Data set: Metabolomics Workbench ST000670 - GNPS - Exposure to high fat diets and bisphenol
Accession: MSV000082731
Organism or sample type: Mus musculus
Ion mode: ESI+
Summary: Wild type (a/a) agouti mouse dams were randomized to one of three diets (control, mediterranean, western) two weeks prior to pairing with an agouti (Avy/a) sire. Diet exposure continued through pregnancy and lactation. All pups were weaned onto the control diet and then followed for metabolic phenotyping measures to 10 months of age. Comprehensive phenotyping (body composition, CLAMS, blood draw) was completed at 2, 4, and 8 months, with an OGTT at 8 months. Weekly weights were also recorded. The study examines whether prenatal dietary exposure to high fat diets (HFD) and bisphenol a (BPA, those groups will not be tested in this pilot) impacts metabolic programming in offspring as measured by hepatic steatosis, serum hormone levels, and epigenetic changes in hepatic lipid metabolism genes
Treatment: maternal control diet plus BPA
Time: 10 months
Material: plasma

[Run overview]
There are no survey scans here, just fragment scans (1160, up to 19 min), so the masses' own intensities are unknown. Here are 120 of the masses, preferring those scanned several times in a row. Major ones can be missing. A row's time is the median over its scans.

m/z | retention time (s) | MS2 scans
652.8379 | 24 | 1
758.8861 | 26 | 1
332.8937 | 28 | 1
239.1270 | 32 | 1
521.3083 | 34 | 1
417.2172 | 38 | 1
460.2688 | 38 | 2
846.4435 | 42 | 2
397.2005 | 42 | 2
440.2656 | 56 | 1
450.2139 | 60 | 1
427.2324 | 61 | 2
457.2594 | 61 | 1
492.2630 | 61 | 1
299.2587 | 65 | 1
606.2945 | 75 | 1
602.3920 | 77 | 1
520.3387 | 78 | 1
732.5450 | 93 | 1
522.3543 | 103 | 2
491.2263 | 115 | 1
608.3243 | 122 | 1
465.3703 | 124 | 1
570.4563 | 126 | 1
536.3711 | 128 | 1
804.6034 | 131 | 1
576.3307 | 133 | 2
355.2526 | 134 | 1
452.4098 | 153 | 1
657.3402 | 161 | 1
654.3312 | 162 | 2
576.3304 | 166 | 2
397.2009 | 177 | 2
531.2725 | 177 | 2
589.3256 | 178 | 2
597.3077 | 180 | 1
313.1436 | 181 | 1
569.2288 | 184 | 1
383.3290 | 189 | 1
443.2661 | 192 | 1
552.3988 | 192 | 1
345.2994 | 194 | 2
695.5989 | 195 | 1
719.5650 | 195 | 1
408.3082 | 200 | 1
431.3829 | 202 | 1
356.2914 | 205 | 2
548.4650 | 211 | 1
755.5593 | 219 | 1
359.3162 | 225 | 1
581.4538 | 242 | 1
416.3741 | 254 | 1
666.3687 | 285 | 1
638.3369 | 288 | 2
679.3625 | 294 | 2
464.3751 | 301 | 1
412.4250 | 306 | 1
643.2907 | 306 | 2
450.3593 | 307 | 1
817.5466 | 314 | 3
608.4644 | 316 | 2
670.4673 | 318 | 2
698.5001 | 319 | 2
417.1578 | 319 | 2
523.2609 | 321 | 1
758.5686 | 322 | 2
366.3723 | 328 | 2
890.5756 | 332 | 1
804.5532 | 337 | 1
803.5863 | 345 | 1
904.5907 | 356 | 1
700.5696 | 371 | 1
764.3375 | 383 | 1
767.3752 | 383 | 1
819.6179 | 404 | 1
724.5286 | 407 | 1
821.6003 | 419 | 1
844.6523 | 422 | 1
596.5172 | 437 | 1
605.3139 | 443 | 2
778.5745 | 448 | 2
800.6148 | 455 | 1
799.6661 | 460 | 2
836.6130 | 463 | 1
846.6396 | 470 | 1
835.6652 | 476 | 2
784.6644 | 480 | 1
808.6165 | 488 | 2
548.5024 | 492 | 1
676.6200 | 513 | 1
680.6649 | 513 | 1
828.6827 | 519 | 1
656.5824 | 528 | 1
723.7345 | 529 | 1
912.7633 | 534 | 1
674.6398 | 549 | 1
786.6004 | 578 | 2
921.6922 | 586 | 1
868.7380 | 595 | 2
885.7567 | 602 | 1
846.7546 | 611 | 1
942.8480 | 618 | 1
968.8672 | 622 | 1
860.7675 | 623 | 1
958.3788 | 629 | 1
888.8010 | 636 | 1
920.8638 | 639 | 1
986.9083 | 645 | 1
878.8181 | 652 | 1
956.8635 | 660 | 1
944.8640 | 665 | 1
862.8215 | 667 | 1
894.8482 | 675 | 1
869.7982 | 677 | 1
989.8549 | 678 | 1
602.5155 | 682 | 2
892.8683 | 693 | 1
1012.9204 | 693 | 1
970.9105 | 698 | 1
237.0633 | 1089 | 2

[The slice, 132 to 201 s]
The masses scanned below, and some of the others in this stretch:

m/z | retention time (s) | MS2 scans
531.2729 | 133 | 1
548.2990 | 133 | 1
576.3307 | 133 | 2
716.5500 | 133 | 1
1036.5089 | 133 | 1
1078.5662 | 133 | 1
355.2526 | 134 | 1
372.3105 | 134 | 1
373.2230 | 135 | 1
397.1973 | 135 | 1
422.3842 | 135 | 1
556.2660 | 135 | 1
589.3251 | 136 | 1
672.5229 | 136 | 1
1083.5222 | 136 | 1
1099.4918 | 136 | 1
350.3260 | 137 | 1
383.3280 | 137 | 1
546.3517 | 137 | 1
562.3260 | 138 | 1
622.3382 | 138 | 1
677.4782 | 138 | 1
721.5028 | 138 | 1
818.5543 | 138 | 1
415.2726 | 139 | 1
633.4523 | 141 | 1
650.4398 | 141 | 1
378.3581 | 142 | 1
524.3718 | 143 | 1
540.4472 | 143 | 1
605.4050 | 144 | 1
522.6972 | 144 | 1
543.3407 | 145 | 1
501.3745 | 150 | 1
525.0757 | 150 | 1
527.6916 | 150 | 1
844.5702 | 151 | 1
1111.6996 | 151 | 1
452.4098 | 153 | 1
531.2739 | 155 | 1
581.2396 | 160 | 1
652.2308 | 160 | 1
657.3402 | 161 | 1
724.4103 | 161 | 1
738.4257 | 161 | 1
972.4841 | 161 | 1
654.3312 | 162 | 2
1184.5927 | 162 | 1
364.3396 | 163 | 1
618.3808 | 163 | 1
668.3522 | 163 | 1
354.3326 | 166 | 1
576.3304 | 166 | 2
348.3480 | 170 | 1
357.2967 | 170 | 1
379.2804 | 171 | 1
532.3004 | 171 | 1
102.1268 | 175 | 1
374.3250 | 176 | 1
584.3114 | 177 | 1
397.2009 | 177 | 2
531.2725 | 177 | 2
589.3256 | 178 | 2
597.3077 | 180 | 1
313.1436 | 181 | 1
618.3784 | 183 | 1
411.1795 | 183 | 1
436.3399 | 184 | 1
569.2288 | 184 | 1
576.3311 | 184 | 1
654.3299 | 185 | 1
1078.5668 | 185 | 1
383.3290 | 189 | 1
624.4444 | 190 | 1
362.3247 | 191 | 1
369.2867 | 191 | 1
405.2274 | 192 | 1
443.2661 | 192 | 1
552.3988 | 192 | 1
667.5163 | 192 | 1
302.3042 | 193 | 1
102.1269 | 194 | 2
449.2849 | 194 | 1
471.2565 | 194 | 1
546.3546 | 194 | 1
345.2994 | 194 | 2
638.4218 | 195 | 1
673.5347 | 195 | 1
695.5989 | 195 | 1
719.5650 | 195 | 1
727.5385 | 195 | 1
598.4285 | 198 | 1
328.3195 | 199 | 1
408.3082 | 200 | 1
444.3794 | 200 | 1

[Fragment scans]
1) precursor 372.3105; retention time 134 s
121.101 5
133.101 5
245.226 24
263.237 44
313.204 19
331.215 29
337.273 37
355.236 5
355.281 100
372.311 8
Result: [M+NH4]+ of MG 18:2, C21H38O4. Confidence 0.93.
Annotated peaks:
121.101 C9H13+
133.101 C10H13+
245.226 C18H29+
263.237 C18H31O+
337.273 C21H37O3+ loss of H2O + NH3
355.281 C21H39O4+ loss of NH3
372.311 C21H42NO4+ (precursor)

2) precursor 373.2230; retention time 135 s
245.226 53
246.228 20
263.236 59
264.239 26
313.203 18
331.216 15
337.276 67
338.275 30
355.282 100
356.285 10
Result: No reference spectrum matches. Formula: undetermined. Losses from the precursor: C2H4O2 to 313.203.

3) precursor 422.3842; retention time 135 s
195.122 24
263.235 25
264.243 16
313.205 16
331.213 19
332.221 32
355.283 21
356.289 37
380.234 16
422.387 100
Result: Ion formula probably C23H52NO5+. The call may need more than this one scan. Much of the strong signal is not assigned to this ion.

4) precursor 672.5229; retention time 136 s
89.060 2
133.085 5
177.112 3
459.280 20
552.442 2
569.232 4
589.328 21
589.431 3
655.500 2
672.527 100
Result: Ion formula probably C34H74NO11+. Confidence 0.62.
Structure candidates for C34H70O11 [M+NH4]+, most likely first:
CCCCCCCCCCCCCCOCCOCCOCCOCCOCCOCCOCCOCCOCCOCCO: 16%
CCCCCCCCCCCCC(C)OCCOCCOCCOCCOCCOCCOCCOCCOCCOCCO (in silico): 4%
none of these: 80%
Annotated peaks:
89.060 C4H9O2+
133.085 C6H13O3+
177.112 C8H17O4+
459.280 C20H43O11+
552.442 C29H62NO8+
655.500 C34H71O11+ loss of NH3
672.527 C34H74NO11+ (precursor)

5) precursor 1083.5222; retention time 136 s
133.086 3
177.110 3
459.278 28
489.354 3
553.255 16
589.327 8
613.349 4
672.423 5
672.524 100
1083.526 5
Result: Ion formula probably C66H76NaO12+. Another ion of the same compound would help confirm this.

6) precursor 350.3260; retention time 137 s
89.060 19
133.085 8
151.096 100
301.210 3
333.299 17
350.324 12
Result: Tentatively 2-[2-(2-tridecoxyethoxy)ethoxy]ethanol, CCCCCCCCCCCCCOCCOCCOCCO or a related isomer (C19H40O4, [M+NH4]+). Confidence 0.51. Likely class: Organooxygen compounds.
Annotated peaks:
151.096 C6H15O4+
333.299 C19H41O4+ loss of NH3
350.324 C19H44NO4+ (precursor)

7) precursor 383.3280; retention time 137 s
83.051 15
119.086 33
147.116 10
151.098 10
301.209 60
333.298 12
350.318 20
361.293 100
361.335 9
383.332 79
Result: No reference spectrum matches. Formula: undetermined. Small ions: 119.086 C9H11+.

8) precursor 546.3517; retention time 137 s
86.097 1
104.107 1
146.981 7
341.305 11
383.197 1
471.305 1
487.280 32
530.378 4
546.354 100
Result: Likely the lipid LPC 18:0 (C26H54NO7P, [M+Na]+). Confidence 0.74.
Annotated peaks:
146.981 C2H5NaO4P+
341.305 C21H41O3+
487.280 C23H45NaO7P+ loss of C3H9N
546.354 C26H54NNaO7P+ (precursor)

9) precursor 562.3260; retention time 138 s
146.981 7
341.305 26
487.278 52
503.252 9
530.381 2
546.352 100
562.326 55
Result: Comes out with scan 8, and the two masses fit one molecule, C26H54NO7P, as [M+Na]+ there and [M+K]+ here. The ion is then C26H54KNO7P+.

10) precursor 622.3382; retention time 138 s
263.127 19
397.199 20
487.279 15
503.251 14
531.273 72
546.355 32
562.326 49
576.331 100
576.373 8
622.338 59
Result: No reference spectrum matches. Formula: undetermined. Losses from the precursor: CH2O2 to 576.331, C3H9NO2 to 531.273.

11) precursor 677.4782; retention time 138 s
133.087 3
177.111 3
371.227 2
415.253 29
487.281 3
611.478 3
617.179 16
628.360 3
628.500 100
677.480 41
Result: Ion formula probably C34H70NaO11+. Another ion of the same compound would help confirm this. Much of the strong signal is not assigned to this ion.

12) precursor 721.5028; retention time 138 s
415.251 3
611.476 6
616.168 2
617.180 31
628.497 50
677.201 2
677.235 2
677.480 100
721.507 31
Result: Ion formula probably C36H74NaO12+. Another ion of the same compound would help confirm this. Confidence 0.71.
Annotated peaks:
611.476 C32H67O10+
721.507 C36H74NaO12+ (precursor)

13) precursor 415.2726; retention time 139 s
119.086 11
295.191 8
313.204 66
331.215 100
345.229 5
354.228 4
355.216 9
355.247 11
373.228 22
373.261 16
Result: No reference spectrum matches. Formula: undetermined. Losses from the precursor: C2H2O to 373.261, C3H6 to 373.228. Small ions: 119.086 C9H11+.

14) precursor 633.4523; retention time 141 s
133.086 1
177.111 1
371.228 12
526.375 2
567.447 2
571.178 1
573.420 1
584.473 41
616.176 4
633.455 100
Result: Ion formula probably C32H66NaO10+. Another ion of the same compound would help confirm this.

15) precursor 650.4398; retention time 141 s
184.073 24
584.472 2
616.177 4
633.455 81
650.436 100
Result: Ion formula probably C33H65NO9P+.

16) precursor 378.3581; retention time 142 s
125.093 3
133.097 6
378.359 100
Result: Ion formula probably C21H48NO4+. This scan alone may not settle the call.

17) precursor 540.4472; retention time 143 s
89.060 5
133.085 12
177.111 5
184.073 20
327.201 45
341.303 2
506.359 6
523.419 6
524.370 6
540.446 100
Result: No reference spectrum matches. Formula: undetermined. Losses from the precursor: NH3 to 523.419. Small ions: 89.060 C4H9O2+.

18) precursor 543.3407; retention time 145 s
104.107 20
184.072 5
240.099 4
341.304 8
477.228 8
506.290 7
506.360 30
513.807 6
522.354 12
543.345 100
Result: Ion formula probably C27H53NaO7P+. Another ion of the same compound would help confirm this.

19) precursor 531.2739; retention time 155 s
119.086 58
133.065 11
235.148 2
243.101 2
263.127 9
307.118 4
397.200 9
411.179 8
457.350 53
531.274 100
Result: Ion formula probably C33H39O6+. Another ion of the same compound would help confirm this. Confidence 0.59.
Annotated peaks:
119.086 C9H11+
133.065 C9H9O+
235.148 C18H19+
243.101 C15H15O3+
263.127 C15H19O4+
307.118 C16H19O6+
397.200 C24H29O5+
411.179 C24H27O6+
531.274 C33H39O6+ (precursor)

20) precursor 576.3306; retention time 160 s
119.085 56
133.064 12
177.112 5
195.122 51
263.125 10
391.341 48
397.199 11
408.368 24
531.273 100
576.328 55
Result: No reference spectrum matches. Formula: undetermined. Losses from the precursor: C2H7N to 531.273. Small ions: 119.085 C9H11+.

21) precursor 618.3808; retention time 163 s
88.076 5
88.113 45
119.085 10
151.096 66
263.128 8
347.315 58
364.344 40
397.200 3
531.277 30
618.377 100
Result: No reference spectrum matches. Formula: undetermined. Small ions: 88.113 C5H14N+, 88.076 C4H10NO+.

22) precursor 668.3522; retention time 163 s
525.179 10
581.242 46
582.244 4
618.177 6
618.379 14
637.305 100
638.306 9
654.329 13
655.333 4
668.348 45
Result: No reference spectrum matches. Tentative formulas, best first: C30H54NO15+ 0.11.

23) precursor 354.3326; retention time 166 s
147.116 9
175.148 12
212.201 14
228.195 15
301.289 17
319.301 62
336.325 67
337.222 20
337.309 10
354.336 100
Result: Composition C22H44NO2+; not identified further. Confidence 1.00.
Annotated peaks:
147.116 C11H15+
175.148 C13H19+
212.201 C13H26NO+
228.195 C13H26NO2+
301.289 C22H37+ loss of 2 H2O + NH3
319.301 C22H39O+ loss of H2O + NH3
336.325 C22H42NO+ loss of H2O
337.309 C22H41O2+ loss of NH3
354.336 C22H44NO2+ (precursor)

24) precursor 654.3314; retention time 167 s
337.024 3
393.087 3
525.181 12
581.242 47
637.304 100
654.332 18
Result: Ion formula probably C33H54NO8P2+. Confidence 0.51.
Structure candidates for C33H50O8P2 [M+NH4]+, most likely first:
CC(C)(C)c1ccc(OP2(=O)OCC3(CO2)COP(=O)(Oc2ccc(C(C)(C)C)cc2C(C)(C)C)OC3)c(C(C)(C)C)c1: 38%
none of these: 62%
Annotated peaks:
525.181 C25H35O8P2+
581.242 C29H43O8P2+ loss of C4H11N
637.304 C33H51O8P2+ loss of NH3
654.332 C33H54NO8P2+ (precursor)

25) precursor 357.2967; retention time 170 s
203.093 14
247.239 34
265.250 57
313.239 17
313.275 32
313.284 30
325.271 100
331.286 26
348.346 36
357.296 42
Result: C21H41O4+; most likely C21H40O4 as [M+H]+. No structure assigned. Confidence 0.90. Likely class: Glycerolipids. This scan alone may not settle the call.
Annotated peaks:
313.239 C18H33O4+ loss of C3H8
313.275 C19H37O3+ loss of C2H4O
325.271 C20H37O3+ loss of CH4O
331.286 C19H39O4+ loss of C2H2
357.296 C21H41O4+ (precursor)

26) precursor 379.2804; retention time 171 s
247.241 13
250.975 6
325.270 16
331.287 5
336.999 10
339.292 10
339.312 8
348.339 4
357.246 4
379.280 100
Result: Comes out with scan 25, and together they fit one molecule, C21H40O4, as [M+H]+ there and [M+Na]+ here. Likely the lipid MG 18:1 (C21H40O4, [M+Na]+). Another ion of the same compound would help confirm this. Confidence 0.86.
Annotated peaks:
325.270 C18H38NaO3+ loss of C3H2O
331.287 C19H39O4+ loss of C2HNa
339.292 C21H39O3+ loss of HNaO
379.280 C21H40NaO4+ (precursor)

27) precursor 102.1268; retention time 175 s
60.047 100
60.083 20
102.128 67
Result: Ion formula probably C6H16N+. Much of the strong signal is not assigned to this ion.

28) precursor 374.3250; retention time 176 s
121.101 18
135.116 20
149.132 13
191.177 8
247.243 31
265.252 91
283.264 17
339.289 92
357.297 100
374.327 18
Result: Comes out with scan 26, and the two masses fit one molecule, C21H40O4, as [M+Na]+ there and [M+NH4]+ here. So this ion is probably C21H44NO4+.
Annotated peaks:
121.101 C9H13+
135.116 C10H15+
149.132 C11H17+
247.243 C18H31+
265.252 C18H33O+
283.264 C18H35O2+ loss of C3H9NO2
339.289 C21H39O3+ loss of H2O + NH3
357.297 C21H41O4+ loss of NH3
374.327 C21H44NO4+ (precursor)

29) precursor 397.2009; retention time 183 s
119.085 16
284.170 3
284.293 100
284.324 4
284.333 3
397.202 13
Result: Ion formula probably C24H29O5+. Possibly formed in the source. Much of the strong signal is not assigned to this ion.

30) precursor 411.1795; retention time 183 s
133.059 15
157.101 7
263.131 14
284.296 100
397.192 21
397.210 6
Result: Ion formula probably C24H27O6+. This scan alone may not settle the call. Much of the strong signal is not assigned to this ion.

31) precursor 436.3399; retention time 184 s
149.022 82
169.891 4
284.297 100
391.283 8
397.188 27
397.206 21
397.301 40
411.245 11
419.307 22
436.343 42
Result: Ion formula probably C26H46NO4+. Confidence 0.88. Likely class: Benzene and substituted derivatives. This scan alone may not settle the call.
Annotated peaks:
149.022 C8H5O3+
284.297 C18H38NO+
391.283 C24H39O4+ loss of C2H7N
436.343 C26H46NO4+ (precursor)

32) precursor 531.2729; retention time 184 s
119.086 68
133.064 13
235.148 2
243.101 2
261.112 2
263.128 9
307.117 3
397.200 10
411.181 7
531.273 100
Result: Ion formula probably C33H39O6+. Another ion of the same compound would help confirm this. Confidence 0.77.
Annotated peaks:
119.086 C9H11+
133.064 C9H9O+
263.128 C15H19O4+
307.117 C16H19O6+
397.200 C24H29O5+
411.181 C24H27O6+
531.273 C33H39O6+ (precursor)

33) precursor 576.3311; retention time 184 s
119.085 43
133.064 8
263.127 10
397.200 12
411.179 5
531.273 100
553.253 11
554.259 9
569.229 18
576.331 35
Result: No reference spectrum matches. Tentative formulas, best first: C28H51NO9P+ 0.09; C35H46NO6+ 0.08. Losses from the precursor: C2H7N to 531.273. Small ions: 119.085 C9H11+.

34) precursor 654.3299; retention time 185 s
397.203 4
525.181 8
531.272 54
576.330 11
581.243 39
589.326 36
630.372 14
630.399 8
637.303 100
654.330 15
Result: [M+NH4]+ of C33H50O8P2; best candidate, uncertain: CC(C)(C)c1ccc(OP2(=O)OCC3(CO2)COP(=O)(Oc2ccc(C(C)(C)C)cc2C(C)(C)C)OC3)c(C(C)(C)C)c1. This scan alone may not settle the call. Confidence 0.58.
Structure candidates for C33H50O8P2 [M+NH4]+, most likely first:
CC(C)(C)c1ccc(OP2(=O)OCC3(CO2)COP(=O)(Oc2ccc(C(C)(C)C)cc2C(C)(C)C)OC3)c(C(C)(C)C)c1: 58%
none of these: 42%
Annotated peaks:
525.181 C25H35O8P2+
581.243 C29H43O8P2+ loss of C4H11N
637.303 C33H51O8P2+ loss of NH3
654.330 C33H54NO8P2+ (precursor)

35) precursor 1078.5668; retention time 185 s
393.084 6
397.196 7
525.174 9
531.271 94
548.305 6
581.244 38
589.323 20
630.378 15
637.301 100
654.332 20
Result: Ion formula probably C66H80NO12+. Another ion of the same compound would help confirm this. Much of the strong signal is not assigned to this ion.

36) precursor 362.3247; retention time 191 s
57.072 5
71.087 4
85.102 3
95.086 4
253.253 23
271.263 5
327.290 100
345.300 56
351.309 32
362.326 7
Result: Likely the lipid MG 17:0 (C20H40O4, [M+NH4]+). Confidence 0.82.
Annotated peaks:
253.253 C17H33O+
271.263 C17H35O2+ loss of C3H9NO2
327.290 C20H39O3+ loss of H2O + NH3
345.300 C20H41O4+ loss of NH3
362.326 C20H44NO4+ (precursor)

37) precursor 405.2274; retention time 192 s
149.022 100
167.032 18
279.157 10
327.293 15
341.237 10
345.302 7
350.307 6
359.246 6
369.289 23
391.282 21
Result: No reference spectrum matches. Tentative formulas, best first: C23H33O6+ 0.16.

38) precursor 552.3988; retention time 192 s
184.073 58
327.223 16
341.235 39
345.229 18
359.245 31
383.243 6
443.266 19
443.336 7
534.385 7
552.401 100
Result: [M+H]+ of LPC 20:0, C28H58NO7P (rule-based lipid annotation).
Annotated peaks:
184.073 C5H15NO4P+
552.401 C28H59NO7P+ (precursor)

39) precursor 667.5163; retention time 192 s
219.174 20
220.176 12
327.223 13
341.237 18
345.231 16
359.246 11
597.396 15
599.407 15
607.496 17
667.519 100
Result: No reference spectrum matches. Formula: undetermined. Losses from the precursor: C2H4O2 to 607.496.

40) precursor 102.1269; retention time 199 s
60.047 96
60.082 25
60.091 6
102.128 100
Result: Ion formula probably C6H16N+.

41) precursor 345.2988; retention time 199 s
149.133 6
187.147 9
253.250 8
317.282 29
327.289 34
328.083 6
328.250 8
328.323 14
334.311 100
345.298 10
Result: Appears at about the same time as scan 36, and together they fit one molecule, C20H40O4, as [M+NH4]+ there and [M+H]+ here. So this ion is probably C20H41O4+.

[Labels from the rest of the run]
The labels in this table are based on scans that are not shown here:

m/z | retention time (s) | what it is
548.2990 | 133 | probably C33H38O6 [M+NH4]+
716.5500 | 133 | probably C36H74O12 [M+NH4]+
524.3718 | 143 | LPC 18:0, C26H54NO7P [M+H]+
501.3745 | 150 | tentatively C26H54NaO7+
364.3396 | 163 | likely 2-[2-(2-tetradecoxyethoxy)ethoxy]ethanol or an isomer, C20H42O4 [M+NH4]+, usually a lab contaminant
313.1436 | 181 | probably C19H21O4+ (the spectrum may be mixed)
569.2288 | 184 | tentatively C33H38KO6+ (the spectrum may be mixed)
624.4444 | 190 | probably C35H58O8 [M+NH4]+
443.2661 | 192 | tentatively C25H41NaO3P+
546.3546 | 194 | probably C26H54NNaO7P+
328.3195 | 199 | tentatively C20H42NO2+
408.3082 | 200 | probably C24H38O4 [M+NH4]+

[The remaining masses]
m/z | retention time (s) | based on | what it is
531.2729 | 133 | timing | probably [M+H]+ of the molecule that gives 548.2990 (C33H38O6)
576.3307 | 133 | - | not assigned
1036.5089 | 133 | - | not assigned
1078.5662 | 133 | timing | probably [2M+NH4]+ of the molecule that gives 548.2990 (C33H38O6)
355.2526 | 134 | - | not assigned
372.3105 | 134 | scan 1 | MG 18:2, C21H38O4 [M+NH4]+
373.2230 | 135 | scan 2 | not assigned
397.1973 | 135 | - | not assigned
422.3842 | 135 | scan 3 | tentatively C23H52NO5+ (the spectrum may be mixed)
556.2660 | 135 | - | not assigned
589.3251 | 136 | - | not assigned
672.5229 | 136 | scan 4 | tentatively C34H74NO11+
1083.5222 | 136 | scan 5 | tentatively C66H76NaO12+
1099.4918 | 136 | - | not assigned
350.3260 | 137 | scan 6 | tentatively 2-[2-(2-tridecoxyethoxy)ethoxy]ethanol or an isomer, C19H40O4 [M+NH4]+, usually a lab contaminant
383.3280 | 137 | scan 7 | not assigned
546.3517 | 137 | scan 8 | likely LPC 18:0, C26H54NO7P [M+Na]+
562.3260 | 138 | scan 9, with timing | probably [M+K]+ of the molecule that gives 546.3517 (likely LPC 18:0)
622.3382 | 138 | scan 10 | not assigned
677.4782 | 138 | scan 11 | tentatively C34H70NaO11+ (the spectrum may be mixed)
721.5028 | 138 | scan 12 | tentatively C36H74NaO12+
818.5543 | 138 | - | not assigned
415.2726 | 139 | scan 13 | not assigned
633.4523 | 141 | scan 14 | tentatively C32H66NaO10+
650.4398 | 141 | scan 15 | tentatively C33H65NO9P+
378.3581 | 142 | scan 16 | tentatively C21H48NO4+
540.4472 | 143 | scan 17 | not assigned
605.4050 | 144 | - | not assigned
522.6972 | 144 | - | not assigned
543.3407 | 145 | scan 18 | tentatively C27H53NaO7P+
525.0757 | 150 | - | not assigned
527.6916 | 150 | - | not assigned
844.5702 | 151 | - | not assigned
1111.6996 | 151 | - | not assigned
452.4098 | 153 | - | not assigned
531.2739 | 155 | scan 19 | tentatively C33H39O6+
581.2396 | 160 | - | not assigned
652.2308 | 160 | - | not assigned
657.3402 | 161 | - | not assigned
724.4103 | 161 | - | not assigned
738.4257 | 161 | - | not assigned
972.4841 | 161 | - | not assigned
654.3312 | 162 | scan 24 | tentatively C33H54NO8P2+
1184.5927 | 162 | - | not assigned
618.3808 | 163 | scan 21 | not assigned
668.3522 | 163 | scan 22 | not assigned
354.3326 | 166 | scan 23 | C22H44NO2+
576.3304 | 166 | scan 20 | not assigned
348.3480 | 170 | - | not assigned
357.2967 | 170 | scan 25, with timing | probably [M+H]+ of the molecule that gives 379.2804 (likely MG 18:1)
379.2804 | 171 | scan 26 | likely MG 18:1, C21H40O4 [M+Na]+
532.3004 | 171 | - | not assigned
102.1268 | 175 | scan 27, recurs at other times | tentatively C6H16N+ (the spectrum may be mixed) (perhaps background, or a peak's tail)
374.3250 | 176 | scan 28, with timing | probably [M+NH4]+ of the molecule that gives 379.2804 (likely MG 18:1)
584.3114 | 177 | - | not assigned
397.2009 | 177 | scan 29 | tentatively C24H29O5+ (the spectrum may be mixed)
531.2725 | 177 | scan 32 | tentatively C33H39O6+
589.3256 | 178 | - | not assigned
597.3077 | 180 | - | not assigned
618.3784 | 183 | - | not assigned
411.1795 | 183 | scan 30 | tentatively C24H27O6+ (the spectrum may be mixed)
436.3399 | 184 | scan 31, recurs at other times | tentatively C26H46NO4+ (perhaps background, or a peak's tail)
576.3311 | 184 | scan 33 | not assigned
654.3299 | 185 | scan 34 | tentatively CC(C)(C)c1ccc(OP2(=O)OCC3(CO2)COP(=O)(Oc2ccc(C(C)(C)C)cc2C(C)(C)C)OC3)c(C(C)(C)C)c1, C33H50O8P2 [M+NH4]+, usually a lab contaminant
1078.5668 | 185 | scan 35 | tentatively C66H80NO12+ (the spectrum may be mixed)
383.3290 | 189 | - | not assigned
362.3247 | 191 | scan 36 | likely MG 17:0, C20H40O4 [M+NH4]+
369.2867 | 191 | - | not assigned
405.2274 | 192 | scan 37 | not assigned
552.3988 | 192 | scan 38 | LPC 20:0, C28H58NO7P [M+H]+
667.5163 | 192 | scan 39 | not assigned
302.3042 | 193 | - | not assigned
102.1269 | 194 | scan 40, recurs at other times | tentatively C6H16N+ (perhaps background, or a peak's tail)
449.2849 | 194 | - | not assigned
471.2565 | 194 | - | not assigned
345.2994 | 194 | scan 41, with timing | probably [M+H]+ of the molecule that gives 362.3247 (likely MG 17:0)
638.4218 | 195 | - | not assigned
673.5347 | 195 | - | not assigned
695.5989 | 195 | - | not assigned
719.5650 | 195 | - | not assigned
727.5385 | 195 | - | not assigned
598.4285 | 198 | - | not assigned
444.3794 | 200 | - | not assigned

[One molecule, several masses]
- At 133 s, 3 masses probably come from one molecule, C33H38O6: 548.2990 [M+NH4]+, 531.2729 [M+H]+ and 1078.5662 [2M+NH4]+.
- At 137 s, 2 masses probably come from one molecule, likely LPC 18:0 (C26H54NO7P): 546.3517 [M+Na]+ and 562.3260 [M+K]+.
- At 171 s, 3 masses probably come from one molecule, likely MG 18:1 (C21H40O4): 379.2804 [M+Na]+, 357.2967 [M+H]+ and 374.3250 [M+NH4]+.
- At 191 s, 2 masses probably come from one molecule, likely MG 17:0 (C20H40O4): 362.3247 [M+NH4]+ and 345.2994 [M+H]+.